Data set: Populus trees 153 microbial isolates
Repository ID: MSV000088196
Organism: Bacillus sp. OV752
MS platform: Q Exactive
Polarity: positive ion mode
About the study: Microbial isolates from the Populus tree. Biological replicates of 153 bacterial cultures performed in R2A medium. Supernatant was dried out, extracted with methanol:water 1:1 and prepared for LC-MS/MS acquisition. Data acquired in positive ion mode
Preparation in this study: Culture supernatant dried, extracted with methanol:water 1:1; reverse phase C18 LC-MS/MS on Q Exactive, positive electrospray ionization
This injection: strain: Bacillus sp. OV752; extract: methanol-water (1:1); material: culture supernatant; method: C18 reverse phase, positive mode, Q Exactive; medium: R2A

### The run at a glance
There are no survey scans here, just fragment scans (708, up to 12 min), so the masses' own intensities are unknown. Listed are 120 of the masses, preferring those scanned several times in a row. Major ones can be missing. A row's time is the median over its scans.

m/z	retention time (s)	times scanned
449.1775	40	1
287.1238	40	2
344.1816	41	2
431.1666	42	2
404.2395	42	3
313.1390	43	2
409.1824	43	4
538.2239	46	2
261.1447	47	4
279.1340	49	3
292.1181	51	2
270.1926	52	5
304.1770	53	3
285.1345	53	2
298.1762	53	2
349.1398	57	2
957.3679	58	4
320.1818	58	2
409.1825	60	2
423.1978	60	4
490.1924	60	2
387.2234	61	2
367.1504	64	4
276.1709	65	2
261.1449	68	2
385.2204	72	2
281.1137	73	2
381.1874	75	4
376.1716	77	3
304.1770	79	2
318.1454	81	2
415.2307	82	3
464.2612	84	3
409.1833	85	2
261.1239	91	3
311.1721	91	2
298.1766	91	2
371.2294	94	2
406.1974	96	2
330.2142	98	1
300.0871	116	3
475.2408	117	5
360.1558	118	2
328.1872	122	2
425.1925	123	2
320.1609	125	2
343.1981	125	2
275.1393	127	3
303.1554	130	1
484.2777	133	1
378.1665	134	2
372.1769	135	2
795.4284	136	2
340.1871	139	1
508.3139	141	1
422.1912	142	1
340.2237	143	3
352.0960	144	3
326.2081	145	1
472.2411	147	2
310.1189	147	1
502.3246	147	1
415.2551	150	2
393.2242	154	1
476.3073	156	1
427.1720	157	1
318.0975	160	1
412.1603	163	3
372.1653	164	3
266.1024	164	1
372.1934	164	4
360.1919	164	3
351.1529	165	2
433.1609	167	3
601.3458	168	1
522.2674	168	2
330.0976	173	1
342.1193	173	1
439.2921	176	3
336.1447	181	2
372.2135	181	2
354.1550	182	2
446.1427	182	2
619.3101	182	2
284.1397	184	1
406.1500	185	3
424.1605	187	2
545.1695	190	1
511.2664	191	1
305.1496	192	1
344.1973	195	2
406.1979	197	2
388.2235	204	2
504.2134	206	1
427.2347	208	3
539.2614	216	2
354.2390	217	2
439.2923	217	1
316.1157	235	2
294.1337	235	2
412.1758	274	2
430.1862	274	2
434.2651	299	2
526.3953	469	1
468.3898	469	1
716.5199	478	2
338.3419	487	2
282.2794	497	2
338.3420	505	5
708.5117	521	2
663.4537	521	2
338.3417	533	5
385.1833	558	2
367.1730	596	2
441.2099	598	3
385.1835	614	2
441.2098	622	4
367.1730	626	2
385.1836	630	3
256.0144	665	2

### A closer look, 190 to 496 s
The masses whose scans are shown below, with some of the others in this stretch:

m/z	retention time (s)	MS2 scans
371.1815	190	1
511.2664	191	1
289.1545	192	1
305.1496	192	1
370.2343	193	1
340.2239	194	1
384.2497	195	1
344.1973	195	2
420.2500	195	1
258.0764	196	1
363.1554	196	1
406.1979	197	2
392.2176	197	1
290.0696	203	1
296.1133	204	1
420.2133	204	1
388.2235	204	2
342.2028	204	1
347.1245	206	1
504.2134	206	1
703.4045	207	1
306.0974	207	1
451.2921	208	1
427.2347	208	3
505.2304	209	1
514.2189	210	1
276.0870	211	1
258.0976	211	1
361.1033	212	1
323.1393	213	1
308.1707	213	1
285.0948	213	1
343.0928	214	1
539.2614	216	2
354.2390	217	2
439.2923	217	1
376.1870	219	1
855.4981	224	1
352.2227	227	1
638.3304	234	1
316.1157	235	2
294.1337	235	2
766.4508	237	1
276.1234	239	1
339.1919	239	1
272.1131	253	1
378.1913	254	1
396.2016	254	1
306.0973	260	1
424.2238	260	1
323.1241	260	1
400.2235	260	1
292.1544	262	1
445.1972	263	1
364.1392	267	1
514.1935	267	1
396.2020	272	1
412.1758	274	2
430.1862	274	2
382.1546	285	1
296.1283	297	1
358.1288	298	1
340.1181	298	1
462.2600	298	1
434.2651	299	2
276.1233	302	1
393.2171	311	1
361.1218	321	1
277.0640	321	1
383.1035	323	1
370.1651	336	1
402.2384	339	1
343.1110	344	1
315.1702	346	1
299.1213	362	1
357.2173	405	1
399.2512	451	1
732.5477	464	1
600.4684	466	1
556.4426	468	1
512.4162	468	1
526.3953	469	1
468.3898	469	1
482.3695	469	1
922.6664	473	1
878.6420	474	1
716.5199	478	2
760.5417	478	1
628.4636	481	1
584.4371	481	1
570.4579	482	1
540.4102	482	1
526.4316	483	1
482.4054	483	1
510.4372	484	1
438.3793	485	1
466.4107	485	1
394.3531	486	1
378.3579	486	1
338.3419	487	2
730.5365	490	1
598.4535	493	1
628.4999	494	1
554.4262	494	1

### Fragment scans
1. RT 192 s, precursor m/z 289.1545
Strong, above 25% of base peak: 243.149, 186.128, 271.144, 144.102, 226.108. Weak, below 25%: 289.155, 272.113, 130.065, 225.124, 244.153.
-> Likely formula C16H20N2O3 ([M+H]+, ion C16H21N2O3+). Likely class: Carboxylic acids and derivatives.
Peak assignments:
  289.155 precursor
  271.144 C16H19N2O2+ loss of H2O
  243.149 C15H19N2O+ loss of CH2O2
  225.124 C11H17N2O3+ loss of C5H4
  186.128 C13H16N+
  144.102 C7H14NO2+
  130.065 C9H8N+

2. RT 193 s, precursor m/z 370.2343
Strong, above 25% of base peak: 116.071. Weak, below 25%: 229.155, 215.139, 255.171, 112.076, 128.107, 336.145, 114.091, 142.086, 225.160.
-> Likely formula C18H31N3O5 ([M+H]+, ion C18H32N3O5+). Likely class: Carboxylic acids and derivatives.
Peak assignments:
  255.171 C13H23N2O3+
  229.155 C11H21N2O3+
  215.139 C10H19N2O3+
  128.107 C7H14NO+
  116.071 C5H10NO2+
  112.076 C6H10NO+

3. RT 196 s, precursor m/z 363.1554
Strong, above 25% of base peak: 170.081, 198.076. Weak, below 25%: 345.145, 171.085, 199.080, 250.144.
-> Likely formula C18H22N2O6 ([M+H]+, ion C18H23N2O6+).
Peak assignments:
  345.145 C18H21N2O5+ loss of H2O
  198.076 C9H12NO4+
  170.081 C8H12NO3+
Possible structures for C18H22N2O6 [M+H]+ (probability):
  O=C(O)CCC(=O)N1CCCC1C(=O)NC(Cc1ccccc1)C(=O)O (in silico) (19%)
  other (81%)

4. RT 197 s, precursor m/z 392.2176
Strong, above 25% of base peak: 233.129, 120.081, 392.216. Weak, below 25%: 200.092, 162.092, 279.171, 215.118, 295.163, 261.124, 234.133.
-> Elutes with scan 2, and the two masses fit one molecule, C18H31N3O5, as [M+H]+ there and [M+Na]+ here. From this scan alone: Likely formula C20H29N3O5 ([M+H]+, ion C20H30N3O5+).
Peak assignments:
  392.216 precursor
  279.171 C15H23N2O3+
  261.124 C14H17N2O3+
  233.129 C13H17N2O2+
  215.118 C13H15N2O+
  200.092 C9H14NO4+
  162.092 C10H12NO+

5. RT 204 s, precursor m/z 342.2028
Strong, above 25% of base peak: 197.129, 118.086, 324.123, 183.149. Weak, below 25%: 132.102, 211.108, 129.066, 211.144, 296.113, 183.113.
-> Likely formula C16H27N3O5 ([M+H]+, ion C16H28N3O5+).
Peak assignments:
  211.144 C11H19N2O2+
  211.108 C10H15N2O3+
  197.129 C10H17N2O2+
  183.149 C10H19N2O+
  183.113 C9H15N2O2+
  132.102 C6H14NO2+
  129.066 C5H9N2O2+
  118.086 C5H12NO2+

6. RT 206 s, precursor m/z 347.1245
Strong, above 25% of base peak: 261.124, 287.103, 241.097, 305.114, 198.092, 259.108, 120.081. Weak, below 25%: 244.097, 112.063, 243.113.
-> Ion formula probably C17H19N2O6+.
Peak assignments:
  305.114 C15H17N2O5+ loss of C2H2O
  287.103 C15H15N2O4+ loss of C2H4O2
  261.124 C14H17N2O3+ loss of C3H2O3
  259.108 C14H15N2O3+ loss of C3H4O3
  244.097 C14H14NO3+
  243.113 C14H15N2O2+
  241.097 C14H13N2O2+
  198.092 C13H12NO+

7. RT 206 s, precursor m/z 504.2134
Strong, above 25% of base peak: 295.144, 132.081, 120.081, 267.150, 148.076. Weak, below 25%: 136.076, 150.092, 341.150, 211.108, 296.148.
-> Ion formula probably C28H30N3O6+.
Peak assignments:
  341.150 C19H21N2O4+
  295.144 C18H19N2O2+
  267.150 C17H19N2O+
  211.108 C10H15N2O3+
  150.092 C9H12NO+
  148.076 C9H10NO+
  136.076 C8H10NO+
  132.081 C9H10N+
Possible structures for C28H29N3O6 [M+H]+ (probability):
  NC(Cc1ccc(O)cc1)C(=O)N1Cc2ccccc2CC1C(=O)NC(Cc1ccc(O)cc1)C(=O)O (12%)
  other (88%)

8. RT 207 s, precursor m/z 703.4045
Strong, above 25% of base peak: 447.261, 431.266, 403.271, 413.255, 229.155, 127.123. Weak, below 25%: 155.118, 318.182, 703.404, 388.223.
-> Low-mass fragments fit 155.118 C8H15N2O+, 127.123 C7H15N2+. Formula: undetermined. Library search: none.

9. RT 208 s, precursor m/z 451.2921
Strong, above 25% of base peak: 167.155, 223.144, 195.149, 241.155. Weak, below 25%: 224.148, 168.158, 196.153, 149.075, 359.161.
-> Ion formula probably C23H39N4O5+.
Peak assignments:
  241.155 C12H21N2O3+
  223.144 C12H19N2O2+
  195.149 C11H19N2O+
  167.155 C10H19N2+

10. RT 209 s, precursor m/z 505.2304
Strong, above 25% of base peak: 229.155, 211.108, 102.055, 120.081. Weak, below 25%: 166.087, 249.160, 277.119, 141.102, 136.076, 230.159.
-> Ion formula probably C24H33N4O8+.
Peak assignments:
  277.119 C14H17N2O4+
  249.160 C14H21N2O2+
  229.155 C11H21N2O3+
  211.108 C10H15N2O3+
  166.087 C9H12NO2+
  141.102 C7H13N2O+
  136.076 C8H10NO+
  102.055 C4H8NO2+

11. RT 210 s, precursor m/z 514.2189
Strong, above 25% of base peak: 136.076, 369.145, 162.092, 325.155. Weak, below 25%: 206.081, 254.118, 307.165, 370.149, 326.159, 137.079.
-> Ion formula probably C26H32N3O8+.
Peak assignments:
  369.145 C20H21N2O5+
  325.155 C19H21N2O3+
  307.165 C16H23N2O4+
  254.118 C16H16NO2+
  206.081 C11H12NO3+
  162.092 C10H12NO+
  136.076 C8H10NO+

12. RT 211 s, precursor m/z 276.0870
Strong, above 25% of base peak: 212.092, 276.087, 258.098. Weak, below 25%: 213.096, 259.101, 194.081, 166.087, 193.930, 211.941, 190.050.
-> Composition C14H14NO5+; not identified further. Another ion of the same compound would help confirm this.

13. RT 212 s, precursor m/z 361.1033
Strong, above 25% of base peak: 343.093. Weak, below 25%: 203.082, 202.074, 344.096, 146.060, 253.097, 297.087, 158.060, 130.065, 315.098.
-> Likely formula C17H16N2O7 ([M+H]+, ion C17H17N2O7+).
Peak assignments:
  343.093 C17H15N2O6+ loss of H2O
  315.098 C16H15N2O5+ loss of CH2O2
  297.087 C16H13N2O4+ loss of CH2O2 + H2O
  253.097 C15H13N2O2+
  203.082 C11H11N2O2+
  202.074 C11H10N2O2+•
  158.060 C10H8NO+
  146.060 C9H8NO+
  130.065 C9H8N+

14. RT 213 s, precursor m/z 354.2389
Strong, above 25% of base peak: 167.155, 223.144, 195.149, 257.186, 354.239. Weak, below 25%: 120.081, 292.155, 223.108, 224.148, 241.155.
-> Likely formula C18H31N3O4 ([M+H]+, ion C18H32N3O4+). Likely class: Carboxylic acids and derivatives.
Peak assignments:
  354.239 precursor
  257.186 C13H25N2O3+ loss of C5H7NO
  241.155 C12H21N2O3+
  223.144 C12H19N2O2+
  223.108 C11H15N2O3+
  195.149 C11H19N2O+
  167.155 C10H19N2+

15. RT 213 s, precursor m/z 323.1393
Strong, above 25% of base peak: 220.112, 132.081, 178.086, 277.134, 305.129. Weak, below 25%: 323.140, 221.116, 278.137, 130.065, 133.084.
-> Likely formula C19H18N2O3 ([M+H]+, ion C19H19N2O3+).
Peak assignments:
  323.140 precursor
  305.129 C19H17N2O2+ loss of H2O
  277.134 C18H17N2O+ loss of CH2O2
  220.112 C16H14N+
  178.086 C10H12NO2+
  132.081 C9H10N+
  130.065 C9H8N+
Possible structures for C19H18N2O3 [M+H]+ (probability):
  O=C(CNC(Cc1ccccc1)C(=O)O)c1c[nH]c2ccccc12 (in silico) (19%)
  other (81%)

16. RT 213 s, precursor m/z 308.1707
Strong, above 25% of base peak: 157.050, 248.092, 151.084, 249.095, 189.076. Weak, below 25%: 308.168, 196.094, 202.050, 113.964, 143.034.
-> Composition C13H26NO7+; not identified further. A better scan would help confirm this.
Peak assignments:
  308.168 precursor
  189.076 C8H13O5+
  157.050 C7H9O4+
  143.034 C6H7O4+

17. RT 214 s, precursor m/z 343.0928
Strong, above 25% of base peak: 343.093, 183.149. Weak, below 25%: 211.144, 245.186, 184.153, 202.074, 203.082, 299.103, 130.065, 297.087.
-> Ion formula probably C17H15N2O6+. A better scan would help confirm this.

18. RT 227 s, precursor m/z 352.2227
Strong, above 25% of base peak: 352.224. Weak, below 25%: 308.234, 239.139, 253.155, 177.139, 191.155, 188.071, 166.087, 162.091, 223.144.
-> Ion formula probably C18H30N3O4+.
Peak assignments:
  352.224 precursor
  308.234 C17H30N3O2+ loss of CO2
  253.155 C13H21N2O3+ loss of C5H9NO
  239.139 C12H19N2O3+
  223.144 C12H19N2O2+
  191.155 C12H19N2+
  188.071 C11H10NO2+
  177.139 C11H17N2+
  166.087 C9H12NO2+
  162.091 C10H12NO+

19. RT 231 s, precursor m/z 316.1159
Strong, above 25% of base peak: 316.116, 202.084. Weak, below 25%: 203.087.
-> Likely formula C15H19NO5 ([M+Na]+, ion C15H19NNaO5+).
Peak assignments:
  316.116 precursor
  202.084 C10H13NNaO2+

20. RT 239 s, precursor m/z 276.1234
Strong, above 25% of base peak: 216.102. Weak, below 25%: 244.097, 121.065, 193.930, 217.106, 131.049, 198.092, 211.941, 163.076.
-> Likely formula C15H17NO4 ([M+H]+, ion C15H18NO4+). Likely class: Carboxylic acids and derivatives.
Peak assignments:
  244.097 C14H14NO3+ loss of CH4O
  216.102 C13H14NO2+ loss of C2H4O2
  198.092 C13H12NO+ loss of C2H6O3
  131.049 C9H7O+
  121.065 C8H9O+
Possible structures for C15H17NO4 [M+H]+ (probability):
  COC(=O)C(Cc1ccccc1)N1C(=O)CC(C)C1=O (in silico) (18%)
  COC(=O)C1(C)CC(=O)C(Cc2ccccc2)NC1=O (4%)
  methyl 2-(2,6-dioxopiperidin-1-yl)-3-phenylpropanoate, COC(=O)C(Cc1ccccc1)N1C(=O)CCCC1=O (3%)
  other (75%)

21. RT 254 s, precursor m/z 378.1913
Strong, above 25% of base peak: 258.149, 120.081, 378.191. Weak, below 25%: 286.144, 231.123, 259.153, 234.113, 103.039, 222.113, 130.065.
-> Composition C20H28NO6+; not identified further. Likely class: Carboxylic acids and derivatives.
Peak assignments:
  378.191 precursor
  286.144 C17H20NO3+ loss of C3H8O3
  258.149 C16H20NO2+
  234.113 C13H16NO3+
  231.123 C11H19O5+
  222.113 C12H16NO3+
  130.065 C9H8N+
  103.039 C4H7O3+

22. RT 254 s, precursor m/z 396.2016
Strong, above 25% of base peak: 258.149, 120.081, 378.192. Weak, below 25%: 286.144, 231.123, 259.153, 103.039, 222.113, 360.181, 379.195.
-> Likely formula C20H29NO7 ([M+H]+, ion C20H30NO7+). Likely class: Carboxylic acids and derivatives.
Peak assignments:
  378.192 C20H28NO6+ loss of H2O
  360.181 C20H26NO5+ loss of 2 H2O
  286.144 C17H20NO3+
  258.149 C16H20NO2+
  231.123 C11H19O5+
  222.113 C12H16NO3+
  103.039 C4H7O3+

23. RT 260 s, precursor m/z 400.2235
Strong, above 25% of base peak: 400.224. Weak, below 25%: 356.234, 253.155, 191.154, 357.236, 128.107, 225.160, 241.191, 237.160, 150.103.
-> Likely formula C22H29N3O4 ([M+H]+, ion C22H30N3O4+).
Peak assignments:
  400.224 precursor
  356.234 C21H30N3O2+ loss of CO2
  253.155 C13H21N2O3+
  241.191 C13H25N2O2+
  237.160 C13H21N2O2+
  225.160 C12H21N2O2+
  191.154 C12H19N2+
  150.103 C8H12N3+
  128.107 C7H14NO+

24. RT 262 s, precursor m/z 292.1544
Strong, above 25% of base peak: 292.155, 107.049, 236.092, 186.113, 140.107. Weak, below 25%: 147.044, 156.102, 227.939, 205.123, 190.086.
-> Composition C16H22NO4+; not identified further.
Peak assignments:
  292.155 precursor
  236.092 C12H14NO4+ loss of C4H8
  205.123 C13H17O2+ loss of C3H5NO2
  190.086 C11H12NO2+
  186.113 C9H16NO3+
  156.102 C8H14NO2+
  147.044 C9H7O2+
  140.107 C8H14NO+
  107.049 C7H7O+

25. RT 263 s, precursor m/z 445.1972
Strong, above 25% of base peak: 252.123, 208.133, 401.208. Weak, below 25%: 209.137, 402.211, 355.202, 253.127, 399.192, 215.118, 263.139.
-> Likely formula C23H28N2O7 ([M+H]+, ion C23H29N2O7+). Likely class: Carboxylic acids and derivatives.
Peak assignments:
  401.208 C22H29N2O5+ loss of CO2
  399.192 C22H27N2O5+ loss of CH2O2
  355.202 C21H27N2O3+ loss of C2H2O4
  263.139 C14H19N2O3+
  252.123 C13H18NO4+
  215.118 C13H15N2O+
  208.133 C12H18NO2+

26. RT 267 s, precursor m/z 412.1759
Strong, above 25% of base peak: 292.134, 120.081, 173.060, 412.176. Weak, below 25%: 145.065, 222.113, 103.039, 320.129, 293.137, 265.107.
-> Composition C23H26NO6+; not identified further.
Peak assignments:
  412.176 precursor
  320.129 C20H18NO3+ loss of C3H8O3
  292.134 C19H18NO2+
  265.107 C14H17O5+
  222.113 C12H16NO3+
  173.060 C11H9O2+
  145.065 C10H9O+
  103.039 C4H7O3+

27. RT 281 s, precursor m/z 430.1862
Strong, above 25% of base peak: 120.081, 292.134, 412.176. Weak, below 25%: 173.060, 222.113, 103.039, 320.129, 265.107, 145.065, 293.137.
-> Likely formula C23H27NO7 ([M+H]+, ion C23H28NO7+). Likely class: Carboxylic acids and derivatives.
Peak assignments:
  412.176 C23H26NO6+ loss of H2O
  320.129 C20H18NO3+
  292.134 C19H18NO2+
  265.107 C14H17O5+
  222.113 C12H16NO3+
  173.060 C11H9O2+
  145.065 C10H9O+
  103.039 C4H7O3+

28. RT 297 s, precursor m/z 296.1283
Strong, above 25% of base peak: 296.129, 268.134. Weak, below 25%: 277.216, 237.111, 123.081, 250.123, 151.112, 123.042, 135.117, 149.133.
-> Ion formula probably C18H18NO3+.
Peak assignments:
  296.129 precursor
  268.134 C17H18NO2+ loss of CO
  250.123 C17H16NO+ loss of CH2O2
  123.081 C8H11O+

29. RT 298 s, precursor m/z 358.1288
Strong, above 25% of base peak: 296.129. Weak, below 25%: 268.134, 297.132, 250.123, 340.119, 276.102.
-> Likely formula C19H19NO6 ([M+H]+, ion C19H20NO6+). Likely class: Carboxylic acids and derivatives.
Peak assignments:
  340.119 C19H18NO5+ loss of H2O
  296.129 C18H18NO3+ loss of CH2O3
  276.102 C18H14NO2+
  268.134 C17H18NO2+ loss of C2H2O4
  250.123 C17H16NO+

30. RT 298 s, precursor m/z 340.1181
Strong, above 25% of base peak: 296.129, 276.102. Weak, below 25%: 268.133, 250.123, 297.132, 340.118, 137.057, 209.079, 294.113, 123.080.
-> Appears at about the same time as scan 29, and together they fit one molecule, C19H19NO6, as [M+H]+ there and [M+H-H2O]+ here. The ion is then C19H18NO5+.
Peak assignments:
  340.118 precursor
  296.129 C18H18NO3+ loss of CO2
  294.113 C18H16NO3+ loss of CH2O2
  276.102 C18H14NO2+ loss of CH2O2 + H2O
  268.133 C17H18NO2+ loss of C2O3
  250.123 C17H16NO+ loss of C2H2O4
  123.080 C8H11O+
Possible structures for C19H17NO5 [M+H]+ (probability):
  O=C(O)C(=O)N(c1ccccc1C(=O)O)c1cccc2c1CCCC2 (8%)
  O=C(O)C1C2C=CC3(O2)C1C(=O)N1c2ccccc2C2OCCC2C13 (4%)
  other (88%)

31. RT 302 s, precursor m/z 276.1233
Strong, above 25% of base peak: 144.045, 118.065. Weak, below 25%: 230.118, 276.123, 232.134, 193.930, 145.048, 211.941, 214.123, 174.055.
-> Likely formula C15H17NO4 ([M+H]+, ion C15H18NO4+). Likely class: Indoles and derivatives.
Peak assignments:
  276.123 precursor
  232.134 C14H18NO2+ loss of CO2
  230.118 C14H16NO2+ loss of CH2O2
  144.045 C9H6NO+
  118.065 C8H8N+

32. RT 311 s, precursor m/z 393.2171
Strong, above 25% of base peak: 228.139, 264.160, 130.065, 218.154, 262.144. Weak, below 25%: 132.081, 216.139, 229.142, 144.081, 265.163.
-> Likely formula C24H28N2O3 ([M+H]+, ion C24H29N2O3+).
Peak assignments:
  264.160 C15H22NO3+
  262.144 C15H20NO3+
  228.139 C15H18NO+
  218.154 C14H20NO+
  216.139 C14H18NO+
  144.081 C10H10N+
  132.081 C9H10N+
  130.065 C9H8N+

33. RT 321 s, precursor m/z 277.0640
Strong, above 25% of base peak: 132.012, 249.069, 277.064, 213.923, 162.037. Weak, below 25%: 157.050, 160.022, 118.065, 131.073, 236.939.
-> Likely formula C13H12N2O3S ([M+H]+, ion C13H13N2O3S+).
Peak assignments:
  277.064 precursor
  249.069 C12H13N2O2S+ loss of CO
  162.037 C9H8NS+
  160.022 C9H6NS+
  132.012 C4H6NO2S+
  131.073 C9H9N+•
  118.065 C8H8N+
Possible structures for C13H12N2O3S [M+H]+ (probability):
  O=C(O)C1CSC(c2c[nH]c3ccccc23)C(=O)N1 (in silico) (9%)
  O=C(O)C1CSC(=O)C(c2c[nH]c3ccccc23)N1 (in silico) (4%)
  other (87%)

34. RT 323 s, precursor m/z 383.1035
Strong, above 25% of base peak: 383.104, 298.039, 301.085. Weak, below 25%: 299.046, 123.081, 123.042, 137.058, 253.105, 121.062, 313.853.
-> Likely formula C18H20N2O4S ([M+Na]+, ion C18H20N2NaO4S+). Another ion of the same compound would help confirm this.
Peak assignments:
  383.104 precursor
  299.046 C13H12N2NaO3S+ loss of C5H8O
  298.039 C13H11N2NaO3S+•
  253.105 C17H17S+
  137.058 C6H10NaO2+
  123.081 C8H11O+
  123.042 C5H8NaO2+
  121.062 C6H10NaO+

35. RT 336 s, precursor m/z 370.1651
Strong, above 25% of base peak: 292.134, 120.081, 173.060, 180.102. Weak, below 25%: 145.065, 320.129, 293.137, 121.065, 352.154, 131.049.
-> Composition C21H24NO5+; not identified further. Likely class: Carboxylic acids and derivatives.
Peak assignments:
  352.154 C21H22NO4+ loss of H2O
  320.129 C20H18NO3+
  292.134 C19H18NO2+ loss of C2H6O3
  180.102 C10H14NO2+
  173.060 C11H9O2+
  145.065 C10H9O+
  121.065 C8H9O+

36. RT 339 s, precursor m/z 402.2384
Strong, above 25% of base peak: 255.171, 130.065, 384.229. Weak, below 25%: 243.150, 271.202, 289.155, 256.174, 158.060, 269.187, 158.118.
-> Likely formula C22H31N3O4 ([M+H]+, ion C22H32N3O4+). Likely class: Carboxylic acids and derivatives.
Peak assignments:
  384.229 C22H30N3O3+ loss of H2O
  289.155 C16H21N2O3+
  271.202 C14H27N2O3+
  269.187 C14H25N2O3+
  255.171 C13H23N2O3+
  243.150 C15H19N2O+
  158.118 C8H16NO2+
  158.060 C10H8NO+
  130.065 C9H8N+

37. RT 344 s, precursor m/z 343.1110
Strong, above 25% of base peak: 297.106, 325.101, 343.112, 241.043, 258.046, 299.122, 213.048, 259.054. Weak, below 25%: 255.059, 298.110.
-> Likely formula C18H18N2O3S ([M+H]+, ion C18H19N2O3S+).
Peak assignments:
  343.112 precursor
  325.101 C18H17N2O2S+ loss of H2O
  299.122 C17H19N2OS+ loss of CO2
  297.106 C17H17N2OS+ loss of CH2O2
  259.054 C13H11N2O2S+ loss of C5H8O
  258.046 C13H10N2O2S+•
  255.059 C14H11N2OS+ loss of C4H8O2
  241.043 C13H9N2OS+
  213.048 C12H9N2S+

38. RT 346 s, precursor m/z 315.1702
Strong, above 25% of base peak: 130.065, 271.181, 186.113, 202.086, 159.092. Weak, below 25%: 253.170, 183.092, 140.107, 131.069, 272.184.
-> Likely formula C18H22N2O3 ([M+H]+, ion C18H23N2O3+).
Peak assignments:
  271.181 C17H23N2O+ loss of CO2
  253.170 C17H21N2+ loss of CH2O3
  202.086 C12H12NO2+
  186.113 C9H16NO3+
  183.092 C12H11N2+
  159.092 C10H11N2+
  140.107 C8H14NO+
  130.065 C9H8N+

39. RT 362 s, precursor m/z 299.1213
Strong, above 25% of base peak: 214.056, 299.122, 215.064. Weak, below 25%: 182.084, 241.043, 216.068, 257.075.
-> Likely formula C17H18N2OS ([M+H]+, ion C17H19N2OS+).
Peak assignments:
  299.122 precursor
  241.043 C13H9N2OS+ loss of C4H10
  215.064 C12H11N2S+ loss of C5H8O
  214.056 C12H10N2S+•
  182.084 C12H10N2+•

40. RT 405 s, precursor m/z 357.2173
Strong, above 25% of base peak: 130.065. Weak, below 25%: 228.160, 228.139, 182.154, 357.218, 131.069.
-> Ion formula probably C21H29N2O3+.
Peak assignments:
  357.218 precursor
  228.160 C12H22NO3+
  228.139 C15H18NO+
  182.154 C11H20NO+
  130.065 C9H8N+

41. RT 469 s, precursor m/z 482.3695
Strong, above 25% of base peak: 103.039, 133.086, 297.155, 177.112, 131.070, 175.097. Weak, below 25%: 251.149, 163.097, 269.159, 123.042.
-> Likely formula C24H48O8 ([M+NH4]+, ion C24H52NO8+).
Peak assignments:
  297.155 C12H25O8+
  269.159 C11H25O7+
  251.149 C11H23O6+
  177.112 C8H17O4+
  175.097 C8H15O4+
  163.097 C7H15O4+
  133.086 C6H13O3+
  131.070 C6H11O3+
  103.039 C4H7O3+

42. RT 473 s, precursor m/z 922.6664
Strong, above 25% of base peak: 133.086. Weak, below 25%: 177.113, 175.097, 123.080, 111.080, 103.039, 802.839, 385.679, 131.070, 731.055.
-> Ion formula probably C45H96NO17+.
Peak assignments:
  177.113 C8H17O4+
  175.097 C8H15O4+
  133.086 C6H13O3+
  131.070 C6H11O3+
  123.080 C8H11O+
  111.080 C7H11O+
  103.039 C4H7O3+
Possible structures for C45H92O17 [M+NH4]+ (probability):
  CCCCCCCCCCCCCOCCOCCOCCOCCOCCOCCOCCOCCOCCOCCOCCOCCOCCOCCOCCOCCO (42%)
  CC(C)CCCCCCCCCCOCCOCCOCCOCCOCCOCCOCCOCCOCCOCCOCCOCCOCCOCCOCCOCCO (6%)
  other (52%)

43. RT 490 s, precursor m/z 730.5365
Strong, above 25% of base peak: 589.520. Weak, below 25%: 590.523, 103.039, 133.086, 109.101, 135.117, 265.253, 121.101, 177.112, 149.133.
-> Lipid: PE 35:2 (C40H76NO8P, [M+H]+).
Peak assignments:
  589.520 C38H69O4+
  265.253 C18H33O+
  135.117 C10H15+
  121.101 C9H13+
  109.101 C8H13+
  103.039 C4H7O3+

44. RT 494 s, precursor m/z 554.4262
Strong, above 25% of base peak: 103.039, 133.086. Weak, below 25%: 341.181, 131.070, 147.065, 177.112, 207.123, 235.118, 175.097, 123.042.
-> Likely formula C28H56O9 ([M+NH4]+, ion C28H60NO9+).
Peak assignments:
  341.181 C14H29O9+
  235.118 C10H19O6+
  207.123 C9H19O5+
  177.112 C8H17O4+
  175.097 C8H15O4+
  147.065 C6H11O4+
  133.086 C6H13O3+
  131.070 C6H11O3+
  103.039 C4H7O3+

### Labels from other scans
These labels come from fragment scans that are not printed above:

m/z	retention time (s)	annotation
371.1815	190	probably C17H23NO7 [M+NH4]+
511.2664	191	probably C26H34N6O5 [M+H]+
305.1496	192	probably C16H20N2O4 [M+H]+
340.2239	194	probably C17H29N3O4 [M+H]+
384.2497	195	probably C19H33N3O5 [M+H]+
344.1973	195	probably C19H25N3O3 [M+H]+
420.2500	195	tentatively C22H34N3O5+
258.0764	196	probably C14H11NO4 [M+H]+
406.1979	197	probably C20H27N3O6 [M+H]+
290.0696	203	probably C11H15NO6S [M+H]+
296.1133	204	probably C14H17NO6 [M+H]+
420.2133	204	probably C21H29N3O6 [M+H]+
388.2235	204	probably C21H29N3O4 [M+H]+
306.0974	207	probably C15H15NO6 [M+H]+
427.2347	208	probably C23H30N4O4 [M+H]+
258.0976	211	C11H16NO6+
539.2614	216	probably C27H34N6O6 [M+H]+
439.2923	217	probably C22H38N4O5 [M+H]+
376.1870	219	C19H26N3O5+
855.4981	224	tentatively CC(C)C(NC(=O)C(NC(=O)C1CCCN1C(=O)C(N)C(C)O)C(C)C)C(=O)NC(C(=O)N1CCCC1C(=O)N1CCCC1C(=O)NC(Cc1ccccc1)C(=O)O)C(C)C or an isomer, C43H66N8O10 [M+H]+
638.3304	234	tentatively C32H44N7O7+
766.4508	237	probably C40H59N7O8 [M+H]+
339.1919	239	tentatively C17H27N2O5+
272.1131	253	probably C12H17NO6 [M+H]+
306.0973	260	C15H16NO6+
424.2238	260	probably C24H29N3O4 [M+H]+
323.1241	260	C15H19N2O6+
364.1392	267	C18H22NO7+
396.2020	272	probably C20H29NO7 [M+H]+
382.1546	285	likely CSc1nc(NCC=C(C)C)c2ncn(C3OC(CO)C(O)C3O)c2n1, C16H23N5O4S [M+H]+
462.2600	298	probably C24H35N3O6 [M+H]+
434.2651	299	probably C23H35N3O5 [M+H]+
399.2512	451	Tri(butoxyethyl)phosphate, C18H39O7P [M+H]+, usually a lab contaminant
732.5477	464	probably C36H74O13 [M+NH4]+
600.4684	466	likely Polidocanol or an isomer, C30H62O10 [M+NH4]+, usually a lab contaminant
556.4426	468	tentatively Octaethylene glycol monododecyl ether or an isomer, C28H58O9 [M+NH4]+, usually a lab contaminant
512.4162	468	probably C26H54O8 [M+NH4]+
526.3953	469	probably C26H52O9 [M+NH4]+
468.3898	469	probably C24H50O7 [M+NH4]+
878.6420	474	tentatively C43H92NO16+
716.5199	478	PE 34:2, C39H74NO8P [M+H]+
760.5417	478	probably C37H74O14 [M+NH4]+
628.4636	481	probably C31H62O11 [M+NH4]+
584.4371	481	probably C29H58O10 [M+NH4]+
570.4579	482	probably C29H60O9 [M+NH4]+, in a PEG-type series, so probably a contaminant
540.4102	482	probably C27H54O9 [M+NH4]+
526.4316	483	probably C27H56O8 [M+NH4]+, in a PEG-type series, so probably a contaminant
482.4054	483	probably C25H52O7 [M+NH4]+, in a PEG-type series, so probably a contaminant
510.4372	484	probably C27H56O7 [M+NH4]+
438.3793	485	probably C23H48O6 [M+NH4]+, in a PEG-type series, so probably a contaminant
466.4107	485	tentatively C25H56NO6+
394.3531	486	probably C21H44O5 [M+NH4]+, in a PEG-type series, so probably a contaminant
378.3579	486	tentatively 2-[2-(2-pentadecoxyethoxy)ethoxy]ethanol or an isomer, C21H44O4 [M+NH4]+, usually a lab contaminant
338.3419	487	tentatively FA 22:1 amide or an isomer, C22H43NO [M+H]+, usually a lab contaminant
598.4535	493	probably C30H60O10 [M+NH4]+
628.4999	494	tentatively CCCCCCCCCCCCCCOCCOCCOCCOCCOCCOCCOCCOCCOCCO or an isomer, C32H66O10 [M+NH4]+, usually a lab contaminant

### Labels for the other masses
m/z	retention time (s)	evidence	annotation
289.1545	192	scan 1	probably C16H20N2O3 [M+H]+
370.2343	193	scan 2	probably C18H31N3O5 [M+H]+
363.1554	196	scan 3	probably C18H22N2O6 [M+H]+
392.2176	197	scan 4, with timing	probably C20H29N3O5 [M+H]+, though it may just be [M+Na]+ of the molecule that gives 370.2343 (C18H31N3O5)
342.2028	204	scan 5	probably C16H27N3O5 [M+H]+
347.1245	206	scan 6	tentatively C17H19N2O6+
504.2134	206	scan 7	tentatively C28H30N3O6+
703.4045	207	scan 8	unassigned
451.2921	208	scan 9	tentatively C23H39N4O5+
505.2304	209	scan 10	tentatively C24H33N4O8+
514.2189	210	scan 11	tentatively C26H32N3O8+
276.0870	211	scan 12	probably C14H14NO5+
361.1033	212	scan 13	probably C17H16N2O7 [M+H]+
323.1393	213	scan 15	probably C19H18N2O3 [M+H]+
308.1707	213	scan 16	probably C13H26NO7+
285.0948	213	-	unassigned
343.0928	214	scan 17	tentatively C17H15N2O6+
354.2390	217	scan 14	probably C18H31N3O4 [M+H]+
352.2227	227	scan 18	tentatively C18H30N3O4+
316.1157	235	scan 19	probably C15H19NO5 [M+Na]+
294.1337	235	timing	probably [M+H]+ of the molecule that gives 316.1157 (C15H19NO5)
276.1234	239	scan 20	probably C15H17NO4 [M+H]+
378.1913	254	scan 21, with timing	probably [M+H-H2O]+ of the molecule that gives 396.2016 (C20H29NO7)
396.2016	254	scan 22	probably C20H29NO7 [M+H]+
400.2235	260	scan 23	probably C22H29N3O4 [M+H]+
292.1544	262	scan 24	C16H22NO4+
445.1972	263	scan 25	probably C23H28N2O7 [M+H]+
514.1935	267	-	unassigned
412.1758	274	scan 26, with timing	probably [M+H-H2O]+ of the molecule that gives 430.1862 (C23H27NO7)
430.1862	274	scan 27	probably C23H27NO7 [M+H]+
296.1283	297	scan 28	tentatively C18H18NO3+
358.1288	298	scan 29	probably C19H19NO6 [M+H]+
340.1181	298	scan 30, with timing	probably [M+H-H2O]+ of the molecule that gives 358.1288 (C19H19NO6)
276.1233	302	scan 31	probably C15H17NO4 [M+H]+
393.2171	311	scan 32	probably C24H28N2O3 [M+H]+
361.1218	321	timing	probably [M+H]+ of the molecule that gives 383.1035 (C18H20N2O4S)
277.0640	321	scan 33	probably C13H12N2O3S [M+H]+
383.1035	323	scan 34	probably C18H20N2O4S [M+Na]+
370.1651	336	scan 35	C21H24NO5+
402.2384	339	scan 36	probably C22H31N3O4 [M+H]+
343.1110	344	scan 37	probably C18H18N2O3S [M+H]+
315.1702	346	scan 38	probably C18H22N2O3 [M+H]+
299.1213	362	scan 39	probably C17H18N2OS [M+H]+
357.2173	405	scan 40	tentatively C21H29N2O3+
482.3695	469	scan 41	probably C24H48O8 [M+NH4]+
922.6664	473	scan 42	tentatively C45H96NO17+
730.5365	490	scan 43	PE 35:2, C40H76NO8P [M+H]+
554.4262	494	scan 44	probably C28H56O9 [M+NH4]+

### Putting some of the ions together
- At 235 s, 2 masses probably come from one molecule, C15H19NO5: 316.1157 [M+Na]+ and 294.1337 [M+H]+.
- At 254 s, 2 masses probably come from one molecule, C20H29NO7: 396.2016 [M+H]+ and 378.1913 [M+H-H2O]+.
- At 274 s, 2 masses probably come from one molecule, C23H27NO7: 430.1862 [M+H]+ and 412.1758 [M+H-H2O]+.
- At 298 s, 2 masses probably come from one molecule, C19H19NO6: 358.1288 [M+H]+ and 340.1181 [M+H-H2O]+.
- At 323 s, 2 masses probably come from one molecule, C18H20N2O4S: 383.1035 [M+Na]+ and 361.1218 [M+H]+.